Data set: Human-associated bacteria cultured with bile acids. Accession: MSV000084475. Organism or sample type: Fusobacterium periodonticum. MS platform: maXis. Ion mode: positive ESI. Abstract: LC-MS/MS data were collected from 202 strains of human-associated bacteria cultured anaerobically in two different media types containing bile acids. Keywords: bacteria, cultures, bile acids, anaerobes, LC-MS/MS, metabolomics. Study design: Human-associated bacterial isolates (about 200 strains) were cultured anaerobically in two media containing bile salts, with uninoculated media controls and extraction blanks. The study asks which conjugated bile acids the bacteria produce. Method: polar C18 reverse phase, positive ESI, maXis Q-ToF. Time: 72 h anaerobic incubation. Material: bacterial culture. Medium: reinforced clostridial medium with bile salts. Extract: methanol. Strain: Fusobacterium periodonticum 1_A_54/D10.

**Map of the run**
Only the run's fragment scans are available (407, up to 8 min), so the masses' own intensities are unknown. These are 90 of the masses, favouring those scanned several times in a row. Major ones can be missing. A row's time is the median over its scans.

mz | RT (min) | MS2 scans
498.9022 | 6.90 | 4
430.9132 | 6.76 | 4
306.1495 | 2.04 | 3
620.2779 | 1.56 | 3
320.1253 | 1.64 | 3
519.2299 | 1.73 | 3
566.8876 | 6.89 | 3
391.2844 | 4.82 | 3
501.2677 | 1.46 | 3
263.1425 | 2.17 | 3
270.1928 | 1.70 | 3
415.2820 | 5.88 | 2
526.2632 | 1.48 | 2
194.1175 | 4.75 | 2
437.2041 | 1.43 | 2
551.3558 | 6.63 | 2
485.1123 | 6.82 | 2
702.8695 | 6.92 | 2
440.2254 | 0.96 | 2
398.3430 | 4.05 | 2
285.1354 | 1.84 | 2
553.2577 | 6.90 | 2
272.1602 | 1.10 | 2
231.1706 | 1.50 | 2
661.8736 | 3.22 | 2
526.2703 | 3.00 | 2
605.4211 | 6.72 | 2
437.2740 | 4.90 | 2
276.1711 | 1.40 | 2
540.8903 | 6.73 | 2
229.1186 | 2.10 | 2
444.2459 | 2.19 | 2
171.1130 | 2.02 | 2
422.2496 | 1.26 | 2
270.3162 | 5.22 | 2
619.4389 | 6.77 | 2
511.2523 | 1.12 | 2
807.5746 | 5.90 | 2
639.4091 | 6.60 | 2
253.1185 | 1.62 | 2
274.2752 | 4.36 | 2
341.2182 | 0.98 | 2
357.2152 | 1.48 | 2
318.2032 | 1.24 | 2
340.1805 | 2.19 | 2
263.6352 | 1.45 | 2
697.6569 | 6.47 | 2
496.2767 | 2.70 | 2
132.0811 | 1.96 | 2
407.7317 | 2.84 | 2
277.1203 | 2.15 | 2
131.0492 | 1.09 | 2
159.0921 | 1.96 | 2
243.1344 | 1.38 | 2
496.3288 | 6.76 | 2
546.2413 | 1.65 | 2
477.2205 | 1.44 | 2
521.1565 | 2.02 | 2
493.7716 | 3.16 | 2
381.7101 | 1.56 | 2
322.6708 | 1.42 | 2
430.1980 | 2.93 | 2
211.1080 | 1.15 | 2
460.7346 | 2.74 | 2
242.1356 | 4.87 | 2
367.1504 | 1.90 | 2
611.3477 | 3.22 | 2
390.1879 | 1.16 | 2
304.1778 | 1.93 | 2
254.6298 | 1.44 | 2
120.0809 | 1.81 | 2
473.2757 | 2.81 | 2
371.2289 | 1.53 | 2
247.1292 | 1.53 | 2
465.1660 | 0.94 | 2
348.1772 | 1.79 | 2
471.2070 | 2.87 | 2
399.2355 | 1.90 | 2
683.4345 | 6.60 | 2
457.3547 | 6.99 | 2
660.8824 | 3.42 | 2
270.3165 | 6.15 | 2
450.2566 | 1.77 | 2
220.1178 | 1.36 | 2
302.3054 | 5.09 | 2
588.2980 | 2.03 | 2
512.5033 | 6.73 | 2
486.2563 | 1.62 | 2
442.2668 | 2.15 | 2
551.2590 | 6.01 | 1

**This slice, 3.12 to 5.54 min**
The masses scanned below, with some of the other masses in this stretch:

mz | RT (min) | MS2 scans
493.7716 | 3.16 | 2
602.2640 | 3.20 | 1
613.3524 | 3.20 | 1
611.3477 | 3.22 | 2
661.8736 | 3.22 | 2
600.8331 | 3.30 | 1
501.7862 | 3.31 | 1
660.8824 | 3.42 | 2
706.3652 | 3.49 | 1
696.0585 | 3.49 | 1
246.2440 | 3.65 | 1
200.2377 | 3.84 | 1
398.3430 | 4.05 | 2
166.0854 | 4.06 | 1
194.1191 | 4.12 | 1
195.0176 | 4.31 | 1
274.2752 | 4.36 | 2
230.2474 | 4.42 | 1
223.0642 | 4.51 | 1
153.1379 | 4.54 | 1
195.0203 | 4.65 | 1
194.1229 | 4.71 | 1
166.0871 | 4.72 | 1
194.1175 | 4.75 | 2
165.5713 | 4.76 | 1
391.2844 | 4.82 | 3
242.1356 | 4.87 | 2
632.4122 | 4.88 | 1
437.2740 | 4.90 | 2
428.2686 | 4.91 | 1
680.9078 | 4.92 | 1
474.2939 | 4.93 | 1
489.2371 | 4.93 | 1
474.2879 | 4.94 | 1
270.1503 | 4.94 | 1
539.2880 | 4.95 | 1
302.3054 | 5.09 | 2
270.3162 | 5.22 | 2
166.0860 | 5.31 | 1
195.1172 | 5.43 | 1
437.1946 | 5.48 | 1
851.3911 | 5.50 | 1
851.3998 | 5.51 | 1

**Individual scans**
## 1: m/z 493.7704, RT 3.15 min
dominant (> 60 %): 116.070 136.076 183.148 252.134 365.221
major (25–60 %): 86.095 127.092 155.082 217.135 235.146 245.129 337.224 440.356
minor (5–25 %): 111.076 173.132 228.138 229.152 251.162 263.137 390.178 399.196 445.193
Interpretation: Fragments with one fitting formula: 173.132 C13H17+, 136.076 C8H10NO+, 116.070 C5H10NO2+. Commonly read as 136.076 (tyrosine immonium), though other structures fit. Formula: undetermined. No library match.

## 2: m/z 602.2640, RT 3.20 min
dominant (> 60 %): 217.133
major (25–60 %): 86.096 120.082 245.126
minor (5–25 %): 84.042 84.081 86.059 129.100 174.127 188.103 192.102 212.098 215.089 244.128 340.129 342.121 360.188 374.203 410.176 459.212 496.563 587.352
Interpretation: Likely formula C29H39N5O7S ([M+H]+, ion C29H40N5O7S+). This scan alone may not settle the call. Estimated probability 0.86.
Chance of each structure for C29H39N5O7S [M+H]+: CSCCC(NC(=O)C1CCC(=O)N1)C(=O)N1CCCC1C(=O)NC(Cc1ccccc1)C(=O)N1CCCC1C(=O)O (in silico): 0.18 | none of these: 0.82
Peak assignments: 374.203: C15H28N5O6+ | 360.188: C14H26N5O6+ | 217.133: C13H17N2O+ | 215.089: C14H15S+ | 192.102: C11H14NO2+ | 188.103: C7H14N3O3+ | 174.127: C12H16N+ | 120.082: C8H10N+ | 86.096: C5H12N+ | 84.081: C5H10N+

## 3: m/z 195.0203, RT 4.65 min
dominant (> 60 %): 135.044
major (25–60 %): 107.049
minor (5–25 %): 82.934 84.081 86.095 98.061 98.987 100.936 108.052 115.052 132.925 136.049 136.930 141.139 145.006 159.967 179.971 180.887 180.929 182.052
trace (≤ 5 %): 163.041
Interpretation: Formula: undetermined. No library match.

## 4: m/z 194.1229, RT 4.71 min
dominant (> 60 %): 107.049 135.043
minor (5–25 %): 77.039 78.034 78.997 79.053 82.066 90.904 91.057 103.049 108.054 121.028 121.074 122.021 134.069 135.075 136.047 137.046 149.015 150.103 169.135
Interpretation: Formula: undetermined. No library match.

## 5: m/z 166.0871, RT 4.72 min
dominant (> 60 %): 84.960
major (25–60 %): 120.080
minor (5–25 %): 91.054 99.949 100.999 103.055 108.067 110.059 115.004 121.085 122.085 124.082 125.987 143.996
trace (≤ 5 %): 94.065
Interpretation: The ion is C9H12NO2+. Much of the strong signal is not assigned to this ion.

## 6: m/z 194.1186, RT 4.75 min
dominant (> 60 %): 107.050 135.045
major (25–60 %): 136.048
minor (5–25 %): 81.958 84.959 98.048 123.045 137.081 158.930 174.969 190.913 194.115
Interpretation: The ion is C11H16NO2+. This scan alone may not settle the call. Estimated probability 0.97.
Peak assignments: 135.045: C8H7O2+ (loss of C3H9N) | 123.045: C7H7O2+ (loss of C4H9N) | 107.050: C7H7O+ (loss of C4H9NO)

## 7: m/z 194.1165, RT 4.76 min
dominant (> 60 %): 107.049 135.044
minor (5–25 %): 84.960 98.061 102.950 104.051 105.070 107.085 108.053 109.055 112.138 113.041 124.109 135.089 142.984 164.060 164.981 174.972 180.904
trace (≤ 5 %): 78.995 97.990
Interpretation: The ion is C11H16NO2+. This scan alone may not settle the call. Estimated probability 0.97.
Peak assignments: 135.044: C8H7O2+ (loss of C3H9N) | 107.085: C8H11+ (loss of C3H5NO2) | 107.049: C7H7O+ (loss of C4H9NO) | 105.070: C8H9+ (loss of C3H7NO2) | 98.061: C5H8NO+ (loss of C6H8O)

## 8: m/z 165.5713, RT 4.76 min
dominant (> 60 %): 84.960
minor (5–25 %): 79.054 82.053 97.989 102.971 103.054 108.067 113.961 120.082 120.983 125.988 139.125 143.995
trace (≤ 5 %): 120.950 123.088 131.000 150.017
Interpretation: Formula: undetermined. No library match.

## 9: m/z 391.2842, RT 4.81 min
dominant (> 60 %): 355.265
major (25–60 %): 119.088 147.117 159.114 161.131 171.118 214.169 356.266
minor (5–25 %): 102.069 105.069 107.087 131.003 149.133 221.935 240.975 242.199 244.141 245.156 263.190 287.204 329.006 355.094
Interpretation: The ion is C24H39O4+. Much of the strong signal is not assigned to this ion.

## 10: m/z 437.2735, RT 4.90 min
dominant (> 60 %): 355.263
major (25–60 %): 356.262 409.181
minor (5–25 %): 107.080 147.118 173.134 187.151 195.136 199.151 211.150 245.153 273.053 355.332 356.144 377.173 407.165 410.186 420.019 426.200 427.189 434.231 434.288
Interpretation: Tentative composition C25H41O4S+. This scan alone may not settle the call. Much of the strong signal is not assigned to this ion.

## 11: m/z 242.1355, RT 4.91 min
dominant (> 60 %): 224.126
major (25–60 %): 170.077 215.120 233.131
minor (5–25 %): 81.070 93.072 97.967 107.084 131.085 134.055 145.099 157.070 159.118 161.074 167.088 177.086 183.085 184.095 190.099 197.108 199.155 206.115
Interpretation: Precursor loses H2O to 224.126, 2 H2O to 206.115. Formula: undetermined. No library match.

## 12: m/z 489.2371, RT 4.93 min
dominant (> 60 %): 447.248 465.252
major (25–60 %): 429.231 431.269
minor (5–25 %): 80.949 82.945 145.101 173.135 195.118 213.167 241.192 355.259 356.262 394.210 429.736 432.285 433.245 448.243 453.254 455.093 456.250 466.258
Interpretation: Fragments with one fitting formula: 145.101 C11H13+. Formula: undetermined. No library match.

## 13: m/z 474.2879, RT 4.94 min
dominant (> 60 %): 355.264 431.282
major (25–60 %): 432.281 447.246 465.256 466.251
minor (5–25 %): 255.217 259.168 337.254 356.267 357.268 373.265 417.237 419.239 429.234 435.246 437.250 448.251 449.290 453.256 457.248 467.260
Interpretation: Precursor loses HNCO to 431.282. Formula: undetermined. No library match.

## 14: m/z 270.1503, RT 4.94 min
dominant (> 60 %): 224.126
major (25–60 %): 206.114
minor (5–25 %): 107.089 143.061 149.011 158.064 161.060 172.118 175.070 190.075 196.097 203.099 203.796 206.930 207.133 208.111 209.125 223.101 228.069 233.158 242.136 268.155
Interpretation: Tentative composition C17H20NO2+. This scan alone may not settle the call. Much of the strong signal is not assigned to this ion.

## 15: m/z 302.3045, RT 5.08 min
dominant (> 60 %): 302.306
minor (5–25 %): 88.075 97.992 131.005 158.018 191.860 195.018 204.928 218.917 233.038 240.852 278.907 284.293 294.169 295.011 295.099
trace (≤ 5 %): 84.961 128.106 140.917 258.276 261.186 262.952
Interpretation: The ion is C18H40NO2+. This scan alone may not settle the call.

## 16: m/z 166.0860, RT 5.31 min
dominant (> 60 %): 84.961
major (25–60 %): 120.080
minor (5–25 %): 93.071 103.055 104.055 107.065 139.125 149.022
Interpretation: The ion is C9H12NO2+. Much of the strong signal is not assigned to this ion.

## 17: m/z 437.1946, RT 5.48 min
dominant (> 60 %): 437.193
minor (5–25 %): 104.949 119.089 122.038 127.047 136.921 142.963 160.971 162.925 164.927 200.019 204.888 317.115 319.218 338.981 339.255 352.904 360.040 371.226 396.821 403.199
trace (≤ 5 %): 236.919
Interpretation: Tentative composition C24H30NaO6+. This scan alone may not settle the call.

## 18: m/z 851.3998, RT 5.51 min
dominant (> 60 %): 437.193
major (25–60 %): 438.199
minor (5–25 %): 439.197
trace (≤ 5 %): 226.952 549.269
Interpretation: Tentative composition C48H60NaO12+. This scan alone may not settle the call. Estimated probability 0.71.
Peak assignments: 437.193: C24H30NaO6+

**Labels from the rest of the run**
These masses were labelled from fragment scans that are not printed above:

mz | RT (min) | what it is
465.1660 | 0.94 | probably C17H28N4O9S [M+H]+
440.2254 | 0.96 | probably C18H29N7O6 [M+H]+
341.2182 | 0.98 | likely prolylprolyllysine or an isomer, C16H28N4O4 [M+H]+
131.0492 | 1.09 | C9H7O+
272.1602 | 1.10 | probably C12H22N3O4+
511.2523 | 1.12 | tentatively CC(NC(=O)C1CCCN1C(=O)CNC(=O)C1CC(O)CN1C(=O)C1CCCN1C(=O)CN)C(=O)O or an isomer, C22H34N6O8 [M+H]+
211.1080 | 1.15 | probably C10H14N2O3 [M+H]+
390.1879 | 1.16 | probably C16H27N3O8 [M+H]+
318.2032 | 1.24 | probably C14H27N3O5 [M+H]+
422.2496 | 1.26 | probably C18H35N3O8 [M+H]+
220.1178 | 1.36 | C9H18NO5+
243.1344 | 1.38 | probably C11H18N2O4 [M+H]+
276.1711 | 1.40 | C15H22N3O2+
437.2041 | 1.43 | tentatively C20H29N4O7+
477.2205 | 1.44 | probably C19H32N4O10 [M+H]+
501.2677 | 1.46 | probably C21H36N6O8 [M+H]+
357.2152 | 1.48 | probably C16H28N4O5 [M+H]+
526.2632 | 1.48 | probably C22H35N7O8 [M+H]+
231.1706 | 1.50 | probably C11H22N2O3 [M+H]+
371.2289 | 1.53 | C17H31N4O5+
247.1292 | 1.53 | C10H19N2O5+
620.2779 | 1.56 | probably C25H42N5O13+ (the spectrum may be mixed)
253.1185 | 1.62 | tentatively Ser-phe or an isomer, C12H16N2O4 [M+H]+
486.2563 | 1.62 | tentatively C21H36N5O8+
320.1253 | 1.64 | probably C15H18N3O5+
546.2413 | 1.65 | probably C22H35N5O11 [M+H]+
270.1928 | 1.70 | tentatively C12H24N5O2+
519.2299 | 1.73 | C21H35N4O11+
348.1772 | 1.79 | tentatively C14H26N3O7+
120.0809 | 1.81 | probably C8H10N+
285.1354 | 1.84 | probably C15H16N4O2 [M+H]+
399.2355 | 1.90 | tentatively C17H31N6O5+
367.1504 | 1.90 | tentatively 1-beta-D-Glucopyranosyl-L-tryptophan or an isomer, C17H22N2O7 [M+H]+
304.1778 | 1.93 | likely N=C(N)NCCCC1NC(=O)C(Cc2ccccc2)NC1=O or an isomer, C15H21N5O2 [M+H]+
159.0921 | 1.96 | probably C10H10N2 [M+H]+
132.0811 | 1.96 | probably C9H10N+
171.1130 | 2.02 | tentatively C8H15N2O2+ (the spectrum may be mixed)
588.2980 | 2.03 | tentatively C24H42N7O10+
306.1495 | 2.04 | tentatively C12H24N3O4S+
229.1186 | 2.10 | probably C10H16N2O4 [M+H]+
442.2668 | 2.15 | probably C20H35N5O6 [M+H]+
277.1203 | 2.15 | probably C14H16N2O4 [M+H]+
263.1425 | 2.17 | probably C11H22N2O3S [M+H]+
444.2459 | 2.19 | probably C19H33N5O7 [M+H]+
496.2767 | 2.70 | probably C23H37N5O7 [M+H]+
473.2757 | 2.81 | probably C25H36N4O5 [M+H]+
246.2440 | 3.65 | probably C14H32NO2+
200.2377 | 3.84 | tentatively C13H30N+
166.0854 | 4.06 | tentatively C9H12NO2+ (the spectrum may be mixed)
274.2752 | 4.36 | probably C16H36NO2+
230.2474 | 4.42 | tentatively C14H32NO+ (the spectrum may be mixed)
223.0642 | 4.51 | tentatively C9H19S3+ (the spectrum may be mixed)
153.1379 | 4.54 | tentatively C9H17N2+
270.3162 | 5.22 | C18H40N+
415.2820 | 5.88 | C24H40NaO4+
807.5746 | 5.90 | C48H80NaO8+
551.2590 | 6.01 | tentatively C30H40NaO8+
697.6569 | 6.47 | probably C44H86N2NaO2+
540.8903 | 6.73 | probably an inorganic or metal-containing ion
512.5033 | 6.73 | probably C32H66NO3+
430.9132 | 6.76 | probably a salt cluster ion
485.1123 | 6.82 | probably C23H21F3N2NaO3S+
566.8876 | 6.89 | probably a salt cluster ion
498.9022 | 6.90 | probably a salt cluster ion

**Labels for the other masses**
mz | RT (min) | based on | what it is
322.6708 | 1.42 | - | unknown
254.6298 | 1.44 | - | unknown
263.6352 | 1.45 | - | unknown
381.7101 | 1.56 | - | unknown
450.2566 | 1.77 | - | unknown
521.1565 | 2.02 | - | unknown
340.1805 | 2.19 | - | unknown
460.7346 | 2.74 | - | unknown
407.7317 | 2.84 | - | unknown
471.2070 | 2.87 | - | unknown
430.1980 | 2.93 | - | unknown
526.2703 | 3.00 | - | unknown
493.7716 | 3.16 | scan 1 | unknown
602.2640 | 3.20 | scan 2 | probably C29H39N5O7S [M+H]+
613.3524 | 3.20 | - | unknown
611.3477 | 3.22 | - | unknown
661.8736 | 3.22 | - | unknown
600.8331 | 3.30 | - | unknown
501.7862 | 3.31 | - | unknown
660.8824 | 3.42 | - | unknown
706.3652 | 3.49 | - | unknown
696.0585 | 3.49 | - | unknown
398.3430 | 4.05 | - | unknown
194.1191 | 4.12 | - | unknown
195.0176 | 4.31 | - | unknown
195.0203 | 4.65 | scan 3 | unknown
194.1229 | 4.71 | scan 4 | unknown
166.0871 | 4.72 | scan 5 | probably C9H12NO2+ (the spectrum may be mixed)
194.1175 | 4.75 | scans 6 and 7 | probably C11H16NO2+
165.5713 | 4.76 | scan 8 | unknown
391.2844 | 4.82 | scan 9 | probably C24H39O4+ (the spectrum may be mixed)
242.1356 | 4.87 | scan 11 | unknown
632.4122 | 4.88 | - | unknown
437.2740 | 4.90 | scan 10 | tentatively C25H41O4S+ (the spectrum may be mixed)
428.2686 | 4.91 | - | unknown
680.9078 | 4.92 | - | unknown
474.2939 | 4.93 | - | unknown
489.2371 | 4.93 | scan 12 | unknown
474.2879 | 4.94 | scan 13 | unknown
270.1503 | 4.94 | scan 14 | tentatively C17H20NO2+ (the spectrum may be mixed)
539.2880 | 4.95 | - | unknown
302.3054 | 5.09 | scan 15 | probably C18H40NO2+
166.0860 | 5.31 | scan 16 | probably C9H12NO2+ (the spectrum may be mixed)
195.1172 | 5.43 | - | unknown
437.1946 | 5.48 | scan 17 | tentatively C24H30NaO6+
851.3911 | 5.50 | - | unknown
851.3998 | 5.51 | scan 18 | tentatively C48H60NaO12+
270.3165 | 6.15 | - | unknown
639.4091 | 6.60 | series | probably a PEG-type polymer or detergent, in a series with steps of C2H4O
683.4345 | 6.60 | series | probably a PEG-type polymer or detergent, in a series with steps of C2H4O
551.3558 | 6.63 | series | probably a PEG-type polymer or detergent, in a series with steps of C2H4O
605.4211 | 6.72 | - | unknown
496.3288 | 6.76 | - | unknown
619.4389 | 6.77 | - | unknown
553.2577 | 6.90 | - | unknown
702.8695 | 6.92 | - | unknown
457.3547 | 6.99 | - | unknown